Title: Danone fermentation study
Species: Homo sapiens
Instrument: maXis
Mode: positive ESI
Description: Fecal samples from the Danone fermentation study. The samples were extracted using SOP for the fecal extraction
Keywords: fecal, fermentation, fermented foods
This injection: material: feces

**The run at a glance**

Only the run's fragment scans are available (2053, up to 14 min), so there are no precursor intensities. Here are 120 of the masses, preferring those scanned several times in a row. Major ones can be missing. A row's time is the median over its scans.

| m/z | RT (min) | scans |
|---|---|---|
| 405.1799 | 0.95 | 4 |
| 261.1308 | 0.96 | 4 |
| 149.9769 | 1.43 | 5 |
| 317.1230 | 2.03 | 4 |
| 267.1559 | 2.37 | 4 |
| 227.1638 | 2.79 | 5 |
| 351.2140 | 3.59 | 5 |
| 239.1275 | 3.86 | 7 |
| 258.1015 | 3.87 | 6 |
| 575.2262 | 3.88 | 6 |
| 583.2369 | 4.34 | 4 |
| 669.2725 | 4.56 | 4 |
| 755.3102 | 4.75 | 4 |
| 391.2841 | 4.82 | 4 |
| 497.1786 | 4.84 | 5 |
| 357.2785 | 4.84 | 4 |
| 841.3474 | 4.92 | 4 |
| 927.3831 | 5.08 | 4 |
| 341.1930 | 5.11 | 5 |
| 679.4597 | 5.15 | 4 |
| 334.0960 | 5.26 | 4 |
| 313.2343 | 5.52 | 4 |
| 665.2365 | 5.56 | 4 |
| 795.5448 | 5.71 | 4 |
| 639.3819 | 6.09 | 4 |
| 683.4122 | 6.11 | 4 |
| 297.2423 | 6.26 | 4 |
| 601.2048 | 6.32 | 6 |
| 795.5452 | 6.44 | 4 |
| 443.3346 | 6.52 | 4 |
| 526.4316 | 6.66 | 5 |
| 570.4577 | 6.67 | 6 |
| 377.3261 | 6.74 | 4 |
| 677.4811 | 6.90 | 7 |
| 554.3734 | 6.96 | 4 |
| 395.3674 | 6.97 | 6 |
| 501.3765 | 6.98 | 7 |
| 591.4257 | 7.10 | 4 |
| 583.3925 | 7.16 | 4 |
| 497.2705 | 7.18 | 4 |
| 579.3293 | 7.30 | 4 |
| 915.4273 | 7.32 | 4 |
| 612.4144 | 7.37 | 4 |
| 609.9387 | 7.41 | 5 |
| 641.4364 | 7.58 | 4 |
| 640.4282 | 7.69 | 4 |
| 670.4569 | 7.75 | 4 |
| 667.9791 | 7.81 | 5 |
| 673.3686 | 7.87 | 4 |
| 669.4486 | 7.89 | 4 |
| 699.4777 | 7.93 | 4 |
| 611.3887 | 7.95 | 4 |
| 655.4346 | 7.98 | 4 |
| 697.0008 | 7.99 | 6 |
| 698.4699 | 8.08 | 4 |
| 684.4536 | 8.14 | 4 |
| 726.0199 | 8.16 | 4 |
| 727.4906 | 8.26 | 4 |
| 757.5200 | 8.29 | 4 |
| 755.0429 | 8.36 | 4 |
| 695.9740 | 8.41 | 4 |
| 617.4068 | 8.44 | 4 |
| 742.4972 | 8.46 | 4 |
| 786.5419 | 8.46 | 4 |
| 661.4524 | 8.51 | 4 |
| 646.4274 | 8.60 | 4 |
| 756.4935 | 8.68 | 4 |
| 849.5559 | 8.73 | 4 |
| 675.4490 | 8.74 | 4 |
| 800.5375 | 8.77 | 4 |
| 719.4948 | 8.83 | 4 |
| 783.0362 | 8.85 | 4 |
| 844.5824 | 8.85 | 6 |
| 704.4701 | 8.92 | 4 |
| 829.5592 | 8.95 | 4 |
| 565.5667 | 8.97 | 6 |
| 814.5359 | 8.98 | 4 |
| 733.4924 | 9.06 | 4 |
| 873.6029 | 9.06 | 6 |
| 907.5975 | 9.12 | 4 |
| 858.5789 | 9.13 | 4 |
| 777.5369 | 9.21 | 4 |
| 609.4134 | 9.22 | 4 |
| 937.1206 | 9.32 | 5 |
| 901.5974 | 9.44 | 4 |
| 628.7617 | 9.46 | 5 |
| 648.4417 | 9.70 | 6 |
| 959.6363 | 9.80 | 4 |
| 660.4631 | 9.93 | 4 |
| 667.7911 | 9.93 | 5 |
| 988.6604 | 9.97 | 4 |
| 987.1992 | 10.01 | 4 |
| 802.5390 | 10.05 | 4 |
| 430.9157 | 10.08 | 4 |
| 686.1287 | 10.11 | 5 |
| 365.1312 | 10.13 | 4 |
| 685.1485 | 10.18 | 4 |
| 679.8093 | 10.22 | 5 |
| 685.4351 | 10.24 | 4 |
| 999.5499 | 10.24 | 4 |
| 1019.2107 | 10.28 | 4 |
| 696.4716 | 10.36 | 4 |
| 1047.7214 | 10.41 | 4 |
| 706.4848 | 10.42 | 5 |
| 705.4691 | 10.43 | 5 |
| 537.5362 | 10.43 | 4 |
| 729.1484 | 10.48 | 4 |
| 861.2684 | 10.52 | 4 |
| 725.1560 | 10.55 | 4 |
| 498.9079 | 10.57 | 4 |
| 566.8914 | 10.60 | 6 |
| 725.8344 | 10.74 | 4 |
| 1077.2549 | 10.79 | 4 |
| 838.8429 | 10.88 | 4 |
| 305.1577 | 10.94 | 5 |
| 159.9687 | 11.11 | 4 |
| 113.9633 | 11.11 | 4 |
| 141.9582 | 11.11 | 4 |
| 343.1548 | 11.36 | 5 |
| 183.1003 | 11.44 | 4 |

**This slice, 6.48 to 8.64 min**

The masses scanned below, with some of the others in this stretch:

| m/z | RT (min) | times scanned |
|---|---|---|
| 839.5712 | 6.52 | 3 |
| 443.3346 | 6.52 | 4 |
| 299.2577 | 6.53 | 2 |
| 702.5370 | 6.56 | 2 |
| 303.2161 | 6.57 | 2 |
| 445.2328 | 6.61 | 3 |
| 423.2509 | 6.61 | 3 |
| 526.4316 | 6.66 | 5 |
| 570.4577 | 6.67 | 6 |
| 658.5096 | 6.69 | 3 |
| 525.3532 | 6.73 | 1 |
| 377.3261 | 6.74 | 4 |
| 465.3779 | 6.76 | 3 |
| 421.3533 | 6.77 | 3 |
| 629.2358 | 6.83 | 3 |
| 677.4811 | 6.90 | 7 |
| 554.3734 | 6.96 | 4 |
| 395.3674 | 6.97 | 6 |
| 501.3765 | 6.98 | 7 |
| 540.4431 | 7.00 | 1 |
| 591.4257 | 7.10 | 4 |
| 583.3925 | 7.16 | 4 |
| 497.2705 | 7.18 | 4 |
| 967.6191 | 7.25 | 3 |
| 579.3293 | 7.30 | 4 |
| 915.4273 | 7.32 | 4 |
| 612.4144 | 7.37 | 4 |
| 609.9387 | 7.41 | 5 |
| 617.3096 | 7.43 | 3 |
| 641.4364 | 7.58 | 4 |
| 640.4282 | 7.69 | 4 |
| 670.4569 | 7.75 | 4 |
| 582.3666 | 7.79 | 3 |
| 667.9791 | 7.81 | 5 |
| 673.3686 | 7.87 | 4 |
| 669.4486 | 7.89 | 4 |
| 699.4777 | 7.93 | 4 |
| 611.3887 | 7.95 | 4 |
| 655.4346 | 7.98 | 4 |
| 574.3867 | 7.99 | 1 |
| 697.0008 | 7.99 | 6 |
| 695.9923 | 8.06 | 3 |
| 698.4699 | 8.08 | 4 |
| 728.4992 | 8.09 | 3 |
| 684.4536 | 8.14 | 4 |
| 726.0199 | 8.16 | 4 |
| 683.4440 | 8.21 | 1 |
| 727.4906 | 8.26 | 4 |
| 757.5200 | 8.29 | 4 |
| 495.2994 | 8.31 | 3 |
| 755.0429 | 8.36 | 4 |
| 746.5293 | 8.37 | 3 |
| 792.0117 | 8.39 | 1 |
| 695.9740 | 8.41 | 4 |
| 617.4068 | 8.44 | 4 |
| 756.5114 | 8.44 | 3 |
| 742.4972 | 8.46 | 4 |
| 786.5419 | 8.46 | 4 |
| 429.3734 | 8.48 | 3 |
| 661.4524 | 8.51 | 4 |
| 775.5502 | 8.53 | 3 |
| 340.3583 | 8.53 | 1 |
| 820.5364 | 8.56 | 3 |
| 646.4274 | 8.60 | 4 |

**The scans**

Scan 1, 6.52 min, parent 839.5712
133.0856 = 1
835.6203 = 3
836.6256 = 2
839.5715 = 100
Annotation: Tentative composition C41H84NaO15+. This ion alone may not settle the call.

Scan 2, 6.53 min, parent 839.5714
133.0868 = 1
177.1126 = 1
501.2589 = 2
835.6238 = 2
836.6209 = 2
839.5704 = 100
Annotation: Tentative composition C41H84NaO15+. This ion alone may not settle the call.

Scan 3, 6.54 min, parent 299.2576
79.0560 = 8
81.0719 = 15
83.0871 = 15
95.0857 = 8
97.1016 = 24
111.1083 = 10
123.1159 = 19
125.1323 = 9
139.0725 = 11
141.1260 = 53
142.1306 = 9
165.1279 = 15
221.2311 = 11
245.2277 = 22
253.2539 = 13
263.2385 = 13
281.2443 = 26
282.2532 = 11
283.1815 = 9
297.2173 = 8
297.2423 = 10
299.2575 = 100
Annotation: Composition C18H35O3+; not identified further.

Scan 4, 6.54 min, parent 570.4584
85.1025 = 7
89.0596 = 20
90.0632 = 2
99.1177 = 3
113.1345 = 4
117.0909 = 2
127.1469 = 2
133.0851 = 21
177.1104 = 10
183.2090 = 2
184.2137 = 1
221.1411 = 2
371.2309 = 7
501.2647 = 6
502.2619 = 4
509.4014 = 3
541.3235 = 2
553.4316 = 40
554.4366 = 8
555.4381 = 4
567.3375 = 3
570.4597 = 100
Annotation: Mass differences fit NH3 to 553.4316. Low-mass fragments fit 89.0596 C4H9O2+. Commonly read as 89.0596 (polyethylene glycol unit), though other structures fit. No formula scored well. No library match.

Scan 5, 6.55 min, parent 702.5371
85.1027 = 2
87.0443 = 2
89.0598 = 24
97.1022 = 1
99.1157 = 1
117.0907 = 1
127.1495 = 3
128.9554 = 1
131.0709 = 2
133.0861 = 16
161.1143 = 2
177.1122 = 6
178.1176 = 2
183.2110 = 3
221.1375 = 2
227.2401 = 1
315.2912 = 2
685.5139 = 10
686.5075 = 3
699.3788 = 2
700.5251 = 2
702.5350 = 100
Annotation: [M+NH4]+ of C35H72O12; a weak lead is CCCCCCCCCCCCCOCCOCCOCCOCCOCCOCCOCCOCCOCCOCCOCCO or something close to it. Likely class: Organooxygen compounds.
Structure candidates for C35H72O12 [M+NH4]+, most likely first:
  CCCCCCCCCCCCCOCCOCCOCCOCCOCCOCCOCCOCCOCCOCCOCCO: 41%
  CC(C)CCCCCCCCCCOCCOCCOCCOCCOCCOCCOCCOCCOCCOCCOCCO: 7%
  not listed: 52%
Fragment ions:
  87.0443 = C4H7O2+
  89.0598 = C4H9O2+
  99.1157 = C7H15+
  117.0907 = C6H13O2+
  131.0709 = C6H11O3+
  133.0861 = C6H13O3+
  177.1122 = C8H17O4+
  183.2110 = C13H27+
  221.1375 = C10H21O5+
  686.5075 = C34H72NO12+ (loss of CH4)
  702.5350 = precursor

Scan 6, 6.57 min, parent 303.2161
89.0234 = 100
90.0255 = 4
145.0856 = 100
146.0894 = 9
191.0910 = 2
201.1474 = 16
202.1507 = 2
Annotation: Likely dibutyl 2-butoxybutanedioate, CCCCOC(=O)CC(OCCCC)C(=O)OCCCC (C16H30O5, [M+H]+).
Structure candidates for C16H30O5 [M+H]+, most likely first:
  dibutyl 2-butoxybutanedioate, CCCCOC(=O)CC(OCCCC)C(=O)OCCCC: 72%
  bis(2-methylpropyl) 2-(2-methylpropoxy)butanedioate, CC(C)COC(=O)CC(OCC(C)C)C(=O)OCC(C)C: 3%
  not listed: 25%
Fragment ions:
  89.0234 = C3H5O3+
  145.0856 = C7H13O3+
  201.1474 = C11H21O3+

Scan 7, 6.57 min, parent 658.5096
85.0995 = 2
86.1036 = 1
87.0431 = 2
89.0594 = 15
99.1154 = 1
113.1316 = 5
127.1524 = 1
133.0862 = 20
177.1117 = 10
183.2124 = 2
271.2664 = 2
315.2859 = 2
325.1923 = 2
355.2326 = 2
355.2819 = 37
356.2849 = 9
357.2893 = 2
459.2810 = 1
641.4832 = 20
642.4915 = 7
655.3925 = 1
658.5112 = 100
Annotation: [M+NH4]+ of C33H68O11; a weak lead is C13-Alcohol-10-ethoxylate, CCCCCCCCCCCCCOCCOCCOCCOCCOCCOCCOCCOCCOCCOCCO or something close to it.
Structure candidates for C33H68O11 [M+NH4]+, most likely first:
  C13-Alcohol-10-ethoxylate, CCCCCCCCCCCCCOCCOCCOCCOCCOCCOCCOCCOCCOCCOCCO: 40%
  CC(C)CCCCCCCCCCOCCOCCOCCOCCOCCOCCOCCOCCOCCOCCO: 7%
  not listed: 53%
Fragment ions:
  87.0431 = C4H7O2+
  89.0594 = C4H9O2+
  113.1316 = C8H17+
  133.0862 = C6H13O3+
  177.1117 = C8H17O4+
  355.2326 = C16H35O8+
  355.2819 = C21H39O4+
  641.4832 = C33H69O11+ (loss of NH3)
  658.5112 = precursor

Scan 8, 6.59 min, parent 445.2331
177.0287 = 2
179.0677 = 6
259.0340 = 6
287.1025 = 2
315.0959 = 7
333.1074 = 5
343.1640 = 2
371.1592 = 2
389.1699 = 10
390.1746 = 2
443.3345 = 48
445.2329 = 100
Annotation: Tentative composition C20H39NaO7P+.

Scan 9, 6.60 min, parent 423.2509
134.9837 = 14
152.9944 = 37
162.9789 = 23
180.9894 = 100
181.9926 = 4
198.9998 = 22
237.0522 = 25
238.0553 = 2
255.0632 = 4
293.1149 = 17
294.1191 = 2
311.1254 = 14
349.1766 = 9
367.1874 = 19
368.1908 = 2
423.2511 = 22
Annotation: Likely dibutyl 2-dibutoxyphosphorylbutanedioate, CCCCOC(=O)CC(C(=O)OCCCC)P(=O)(OCCCC)OCCCC (C20H39O7P, [M+H]+).
Structure candidates for C20H39O7P [M+H]+, most likely first:
  dibutyl 2-dibutoxyphosphorylbutanedioate, CCCCOC(=O)CC(C(=O)OCCCC)P(=O)(OCCCC)OCCCC: 76%
  not listed: 24%
Fragment ions:
  134.9837 = C3H4O4P+
  152.9944 = C3H6O5P+
  162.9789 = C4H4O5P+
  180.9894 = C4H6O6P+
  198.9998 = C4H8O7P+
  237.0522 = C8H14O6P+
  255.0632 = C8H16O7P+
  293.1149 = C12H22O6P+
  311.1254 = C12H24O7P+
  349.1766 = C16H30O6P+ (loss of C4H10O)
  367.1874 = C16H32O7P+ (loss of C4H8)
  423.2511 = precursor

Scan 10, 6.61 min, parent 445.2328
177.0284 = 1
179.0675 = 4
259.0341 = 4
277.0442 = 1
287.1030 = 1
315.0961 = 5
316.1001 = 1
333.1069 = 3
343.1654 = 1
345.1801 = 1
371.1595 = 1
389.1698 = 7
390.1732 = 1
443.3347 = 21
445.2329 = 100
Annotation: Comes out with scan 9, and the two masses fit one molecule, C20H39O7P, as [M+H]+ there and [M+Na]+ here. That would make the ion C20H39NaO7P+.
Fragment ions:
  177.0284 = C4H11NaO4P+
  179.0675 = C8H12NaO3+
  259.0341 = C8H13NaO6P+
  315.0961 = C12H21NaO6P+
  333.1069 = C12H23NaO7P+
  371.1595 = C16H29NaO6P+ (loss of C4H10O)
  389.1698 = C16H31NaO7P+ (loss of C4H8)
  445.2329 = precursor

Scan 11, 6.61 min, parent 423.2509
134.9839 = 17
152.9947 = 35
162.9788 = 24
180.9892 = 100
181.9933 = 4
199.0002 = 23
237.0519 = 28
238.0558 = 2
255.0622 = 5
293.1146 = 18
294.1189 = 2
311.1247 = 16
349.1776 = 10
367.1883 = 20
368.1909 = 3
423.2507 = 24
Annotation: Likely dibutyl 2-dibutoxyphosphorylbutanedioate, CCCCOC(=O)CC(C(=O)OCCCC)P(=O)(OCCCC)OCCCC (C20H39O7P, [M+H]+).
Structure candidates for C20H39O7P [M+H]+, most likely first:
  dibutyl 2-dibutoxyphosphorylbutanedioate, CCCCOC(=O)CC(C(=O)OCCCC)P(=O)(OCCCC)OCCCC: 76%
  not listed: 24%
Fragment ions:
  134.9839 = C3H4O4P+
  152.9947 = C3H6O5P+
  162.9788 = C4H4O5P+
  180.9892 = C4H6O6P+
  199.0002 = C4H8O7P+
  237.0519 = C8H14O6P+
  255.0622 = C8H16O7P+
  293.1146 = C12H22O6P+
  311.1247 = C12H24O7P+
  349.1776 = C16H30O6P+ (loss of C4H10O)
  367.1883 = C16H32O7P+ (loss of C4H8)
  423.2507 = precursor

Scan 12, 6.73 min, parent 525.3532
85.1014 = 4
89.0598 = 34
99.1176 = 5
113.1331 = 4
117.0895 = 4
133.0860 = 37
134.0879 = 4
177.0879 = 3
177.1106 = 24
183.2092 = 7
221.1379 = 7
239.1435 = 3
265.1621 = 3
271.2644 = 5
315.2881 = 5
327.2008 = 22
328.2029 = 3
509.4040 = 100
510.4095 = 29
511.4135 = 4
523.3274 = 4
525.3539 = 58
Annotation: Low-mass fragments fit 133.0860 C6H13O3+, 99.1176 C7H15+, 89.0598 C4H9O2+. Commonly read as 133.0860 (polyethylene glycol unit), 89.0598 (polyethylene glycol unit), though other structures fit. No formula scored well. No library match.

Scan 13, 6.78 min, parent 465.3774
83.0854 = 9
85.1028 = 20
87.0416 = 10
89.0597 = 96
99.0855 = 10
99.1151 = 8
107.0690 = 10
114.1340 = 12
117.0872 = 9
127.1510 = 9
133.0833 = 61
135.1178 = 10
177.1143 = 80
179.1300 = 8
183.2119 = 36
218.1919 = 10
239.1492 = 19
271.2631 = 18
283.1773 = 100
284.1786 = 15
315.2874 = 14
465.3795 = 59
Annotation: Composition C25H53O7+; not identified further. A better scan would help confirm this.

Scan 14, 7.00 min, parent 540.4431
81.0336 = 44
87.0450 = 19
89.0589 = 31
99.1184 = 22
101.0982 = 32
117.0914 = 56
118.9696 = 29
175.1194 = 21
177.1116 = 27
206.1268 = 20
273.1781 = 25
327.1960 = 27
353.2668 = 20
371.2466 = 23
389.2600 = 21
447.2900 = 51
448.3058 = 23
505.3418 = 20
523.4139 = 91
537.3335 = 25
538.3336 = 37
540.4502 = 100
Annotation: Mass differences fit NH3 to 523.4139. Low-mass fragments fit 117.0914 C6H13O2+, 89.0589 C4H9O2+, 81.0336 C5H5O+. Commonly read as 89.0589 (polyethylene glycol unit), though other structures fit. No formula scored well. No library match.

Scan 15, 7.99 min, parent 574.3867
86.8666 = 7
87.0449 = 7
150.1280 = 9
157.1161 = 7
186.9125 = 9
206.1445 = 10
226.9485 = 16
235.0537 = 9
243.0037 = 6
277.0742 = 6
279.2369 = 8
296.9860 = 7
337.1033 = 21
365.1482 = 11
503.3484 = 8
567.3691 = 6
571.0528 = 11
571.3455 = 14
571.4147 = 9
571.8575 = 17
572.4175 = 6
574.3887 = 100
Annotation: Low-mass fragments fit 150.1280 C10H16N+, 87.0449 C4H7O2+. No formula scored well. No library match.

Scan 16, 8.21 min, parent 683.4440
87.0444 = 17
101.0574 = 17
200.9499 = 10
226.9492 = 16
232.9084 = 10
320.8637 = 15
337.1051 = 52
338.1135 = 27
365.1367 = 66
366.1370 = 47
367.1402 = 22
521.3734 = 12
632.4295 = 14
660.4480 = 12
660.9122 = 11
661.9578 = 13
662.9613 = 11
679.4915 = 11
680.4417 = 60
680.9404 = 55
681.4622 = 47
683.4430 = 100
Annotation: Low-mass fragments fit 87.0444 C4H7O2+. No formula scored well. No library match.

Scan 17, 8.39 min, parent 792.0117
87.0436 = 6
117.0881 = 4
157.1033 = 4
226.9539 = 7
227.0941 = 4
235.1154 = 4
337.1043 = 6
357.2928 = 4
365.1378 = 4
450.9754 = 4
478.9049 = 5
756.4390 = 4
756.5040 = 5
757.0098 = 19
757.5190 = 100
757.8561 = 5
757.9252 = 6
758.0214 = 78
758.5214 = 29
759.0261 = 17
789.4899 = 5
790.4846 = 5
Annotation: Mass differences fit H2S to 758.0214. Low-mass fragments fit 87.0436 C4H7O2+. No formula scored well. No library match.

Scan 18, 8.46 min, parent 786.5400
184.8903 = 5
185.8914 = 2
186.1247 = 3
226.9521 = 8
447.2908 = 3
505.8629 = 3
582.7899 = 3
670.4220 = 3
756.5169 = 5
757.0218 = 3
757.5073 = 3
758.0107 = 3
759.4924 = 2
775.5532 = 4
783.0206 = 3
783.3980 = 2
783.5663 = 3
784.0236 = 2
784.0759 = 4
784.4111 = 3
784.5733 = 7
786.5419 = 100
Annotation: Tentative composition C46H77NO7P+. A better scan would help confirm this.

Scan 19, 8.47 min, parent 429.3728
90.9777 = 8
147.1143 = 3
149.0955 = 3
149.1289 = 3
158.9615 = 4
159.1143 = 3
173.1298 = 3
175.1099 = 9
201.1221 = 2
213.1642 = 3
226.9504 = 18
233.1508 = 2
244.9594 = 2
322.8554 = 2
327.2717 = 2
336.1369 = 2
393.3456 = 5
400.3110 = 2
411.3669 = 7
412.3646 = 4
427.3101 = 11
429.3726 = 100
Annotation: Tentative composition C29H49O2+.

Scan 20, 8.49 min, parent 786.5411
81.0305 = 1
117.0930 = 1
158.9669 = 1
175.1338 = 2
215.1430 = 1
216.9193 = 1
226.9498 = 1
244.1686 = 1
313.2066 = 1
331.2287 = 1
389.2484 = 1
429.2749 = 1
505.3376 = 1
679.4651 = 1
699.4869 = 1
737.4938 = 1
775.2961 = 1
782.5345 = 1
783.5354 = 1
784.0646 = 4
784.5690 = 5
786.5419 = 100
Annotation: Tentative composition C46H77NO7P+. A better scan would help confirm this.

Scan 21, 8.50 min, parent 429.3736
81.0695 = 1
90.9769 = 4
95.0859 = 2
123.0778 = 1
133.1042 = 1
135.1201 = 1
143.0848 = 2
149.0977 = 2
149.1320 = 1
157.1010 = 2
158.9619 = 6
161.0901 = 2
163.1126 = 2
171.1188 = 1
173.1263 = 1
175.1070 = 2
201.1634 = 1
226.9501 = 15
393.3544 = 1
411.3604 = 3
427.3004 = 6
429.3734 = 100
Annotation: Tentative composition C29H49O2+.

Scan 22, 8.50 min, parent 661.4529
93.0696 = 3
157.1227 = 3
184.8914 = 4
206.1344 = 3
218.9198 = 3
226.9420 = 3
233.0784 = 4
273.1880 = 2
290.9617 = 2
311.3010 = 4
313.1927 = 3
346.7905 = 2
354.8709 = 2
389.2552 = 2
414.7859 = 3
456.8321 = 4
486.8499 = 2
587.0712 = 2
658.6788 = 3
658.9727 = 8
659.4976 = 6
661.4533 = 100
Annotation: Low-mass fragments fit 157.1227 C9H17O2+, 93.0696 C7H9+. No formula scored well. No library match.

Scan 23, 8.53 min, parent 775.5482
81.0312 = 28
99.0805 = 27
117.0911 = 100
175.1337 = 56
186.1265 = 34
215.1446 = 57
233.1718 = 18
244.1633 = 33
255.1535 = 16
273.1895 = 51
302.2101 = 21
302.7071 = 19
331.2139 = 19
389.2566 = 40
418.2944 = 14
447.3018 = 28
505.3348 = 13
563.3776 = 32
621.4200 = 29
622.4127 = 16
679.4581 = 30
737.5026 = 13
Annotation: Low-mass fragments fit 117.0911 C6H13O2+, 99.0805 C6H11O+. No formula scored well. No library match.

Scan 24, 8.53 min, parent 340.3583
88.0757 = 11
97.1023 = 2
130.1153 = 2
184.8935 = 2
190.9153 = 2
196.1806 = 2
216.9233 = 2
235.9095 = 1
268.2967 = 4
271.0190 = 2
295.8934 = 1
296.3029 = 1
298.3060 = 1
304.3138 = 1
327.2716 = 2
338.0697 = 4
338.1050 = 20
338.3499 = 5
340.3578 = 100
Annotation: Tentative composition C22H46NO+. A better scan would help confirm this.

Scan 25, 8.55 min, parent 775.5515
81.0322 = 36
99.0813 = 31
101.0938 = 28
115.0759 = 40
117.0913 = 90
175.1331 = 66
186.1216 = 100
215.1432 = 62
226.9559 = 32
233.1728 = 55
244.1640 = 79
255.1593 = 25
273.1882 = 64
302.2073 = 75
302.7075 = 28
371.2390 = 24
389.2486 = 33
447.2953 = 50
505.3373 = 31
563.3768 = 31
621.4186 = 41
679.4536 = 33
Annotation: Low-mass fragments fit 117.0913 C6H13O2+, 115.0759 C6H11O2+. No formula scored well. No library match.

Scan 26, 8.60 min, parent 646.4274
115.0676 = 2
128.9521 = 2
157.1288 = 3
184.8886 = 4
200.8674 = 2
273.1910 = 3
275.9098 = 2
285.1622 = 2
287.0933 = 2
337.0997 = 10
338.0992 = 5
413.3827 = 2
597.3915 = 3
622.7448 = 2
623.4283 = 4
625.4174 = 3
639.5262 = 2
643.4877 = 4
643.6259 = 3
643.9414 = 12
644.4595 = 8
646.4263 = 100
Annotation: No formula scored well. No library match.

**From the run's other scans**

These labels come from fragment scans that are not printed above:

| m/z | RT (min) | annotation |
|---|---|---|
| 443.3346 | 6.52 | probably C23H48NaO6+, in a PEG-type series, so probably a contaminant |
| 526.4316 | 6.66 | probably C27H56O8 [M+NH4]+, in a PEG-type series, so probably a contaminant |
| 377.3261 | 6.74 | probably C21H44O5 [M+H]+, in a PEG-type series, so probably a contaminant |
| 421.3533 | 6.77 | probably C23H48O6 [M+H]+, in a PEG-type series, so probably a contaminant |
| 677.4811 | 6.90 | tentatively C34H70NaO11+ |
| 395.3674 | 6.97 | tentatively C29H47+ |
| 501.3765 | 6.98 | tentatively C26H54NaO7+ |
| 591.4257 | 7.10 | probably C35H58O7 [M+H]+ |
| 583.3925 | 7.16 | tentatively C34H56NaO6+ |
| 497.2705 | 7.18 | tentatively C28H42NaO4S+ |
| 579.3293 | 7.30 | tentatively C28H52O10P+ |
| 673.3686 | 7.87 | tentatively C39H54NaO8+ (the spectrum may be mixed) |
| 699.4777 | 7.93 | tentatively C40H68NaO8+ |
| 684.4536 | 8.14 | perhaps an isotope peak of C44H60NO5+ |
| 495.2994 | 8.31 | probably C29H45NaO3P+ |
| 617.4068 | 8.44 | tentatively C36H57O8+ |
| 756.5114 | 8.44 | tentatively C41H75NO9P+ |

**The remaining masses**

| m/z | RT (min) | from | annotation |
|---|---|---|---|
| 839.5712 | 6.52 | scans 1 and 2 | tentatively C41H84NaO15+ |
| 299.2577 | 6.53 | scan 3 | probably C18H35O3+ |
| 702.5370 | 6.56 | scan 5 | tentatively CCCCCCCCCCCCCOCCOCCOCCOCCOCCOCCOCCOCCOCCOCCOCCO or an isomer, C35H72O12 [M+NH4]+, usually a lab contaminant |
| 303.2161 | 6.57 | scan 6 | likely dibutyl 2-butoxybutanedioate, C16H30O5 [M+H]+, usually a lab contaminant |
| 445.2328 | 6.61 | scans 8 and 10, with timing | probably [M+Na]+ of the molecule that gives 423.2509 (likely dibutyl 2-dibutoxyphosphorylbutanedioate), usually a lab contaminant |
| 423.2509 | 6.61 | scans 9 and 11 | likely dibutyl 2-dibutoxyphosphorylbutanedioate, C20H39O7P [M+H]+, usually a lab contaminant |
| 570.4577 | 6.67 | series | probably a PEG-type polymer or detergent, one of a series 44.026 Da apart in neutral mass |
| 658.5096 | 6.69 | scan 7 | tentatively C13-Alcohol-10-ethoxylate or an isomer, C33H68O11 [M+NH4]+, usually a lab contaminant |
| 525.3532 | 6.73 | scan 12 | unknown |
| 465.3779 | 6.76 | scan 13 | probably C25H53O7+, in a PEG-type series, so probably a contaminant |
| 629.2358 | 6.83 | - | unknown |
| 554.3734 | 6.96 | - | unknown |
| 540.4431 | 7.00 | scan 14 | unknown |
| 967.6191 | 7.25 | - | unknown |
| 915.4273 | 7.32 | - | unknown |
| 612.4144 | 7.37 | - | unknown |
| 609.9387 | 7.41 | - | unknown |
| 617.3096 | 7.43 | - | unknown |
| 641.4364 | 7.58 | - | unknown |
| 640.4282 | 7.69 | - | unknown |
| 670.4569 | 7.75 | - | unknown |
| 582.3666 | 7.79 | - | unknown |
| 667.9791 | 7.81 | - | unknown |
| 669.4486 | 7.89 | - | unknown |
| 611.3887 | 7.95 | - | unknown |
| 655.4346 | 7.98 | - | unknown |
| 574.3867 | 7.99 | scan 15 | unknown |
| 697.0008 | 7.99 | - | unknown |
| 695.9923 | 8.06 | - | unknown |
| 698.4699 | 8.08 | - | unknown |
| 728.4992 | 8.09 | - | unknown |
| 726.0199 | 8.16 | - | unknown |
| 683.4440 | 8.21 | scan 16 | unknown |
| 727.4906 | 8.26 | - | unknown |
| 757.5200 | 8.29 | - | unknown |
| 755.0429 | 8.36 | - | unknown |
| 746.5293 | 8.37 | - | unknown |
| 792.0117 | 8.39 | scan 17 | unknown |
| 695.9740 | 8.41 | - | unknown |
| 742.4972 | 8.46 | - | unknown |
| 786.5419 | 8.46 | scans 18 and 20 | tentatively C46H77NO7P+ |
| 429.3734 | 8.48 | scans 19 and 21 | tentatively C29H49O2+ |
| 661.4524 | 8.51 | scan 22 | unknown |
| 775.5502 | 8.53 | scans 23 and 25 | unknown |
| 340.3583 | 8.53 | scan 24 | tentatively C22H46NO+ |
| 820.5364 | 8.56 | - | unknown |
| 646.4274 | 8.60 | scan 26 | unknown |

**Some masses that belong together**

- At 6.61 min, 2 masses probably come from one molecule, likely dibutyl 2-dibutoxyphosphorylbutanedioate (C20H39O7P), usually a lab contaminant: 423.2509 [M+H]+ and 445.2328 [M+Na]+.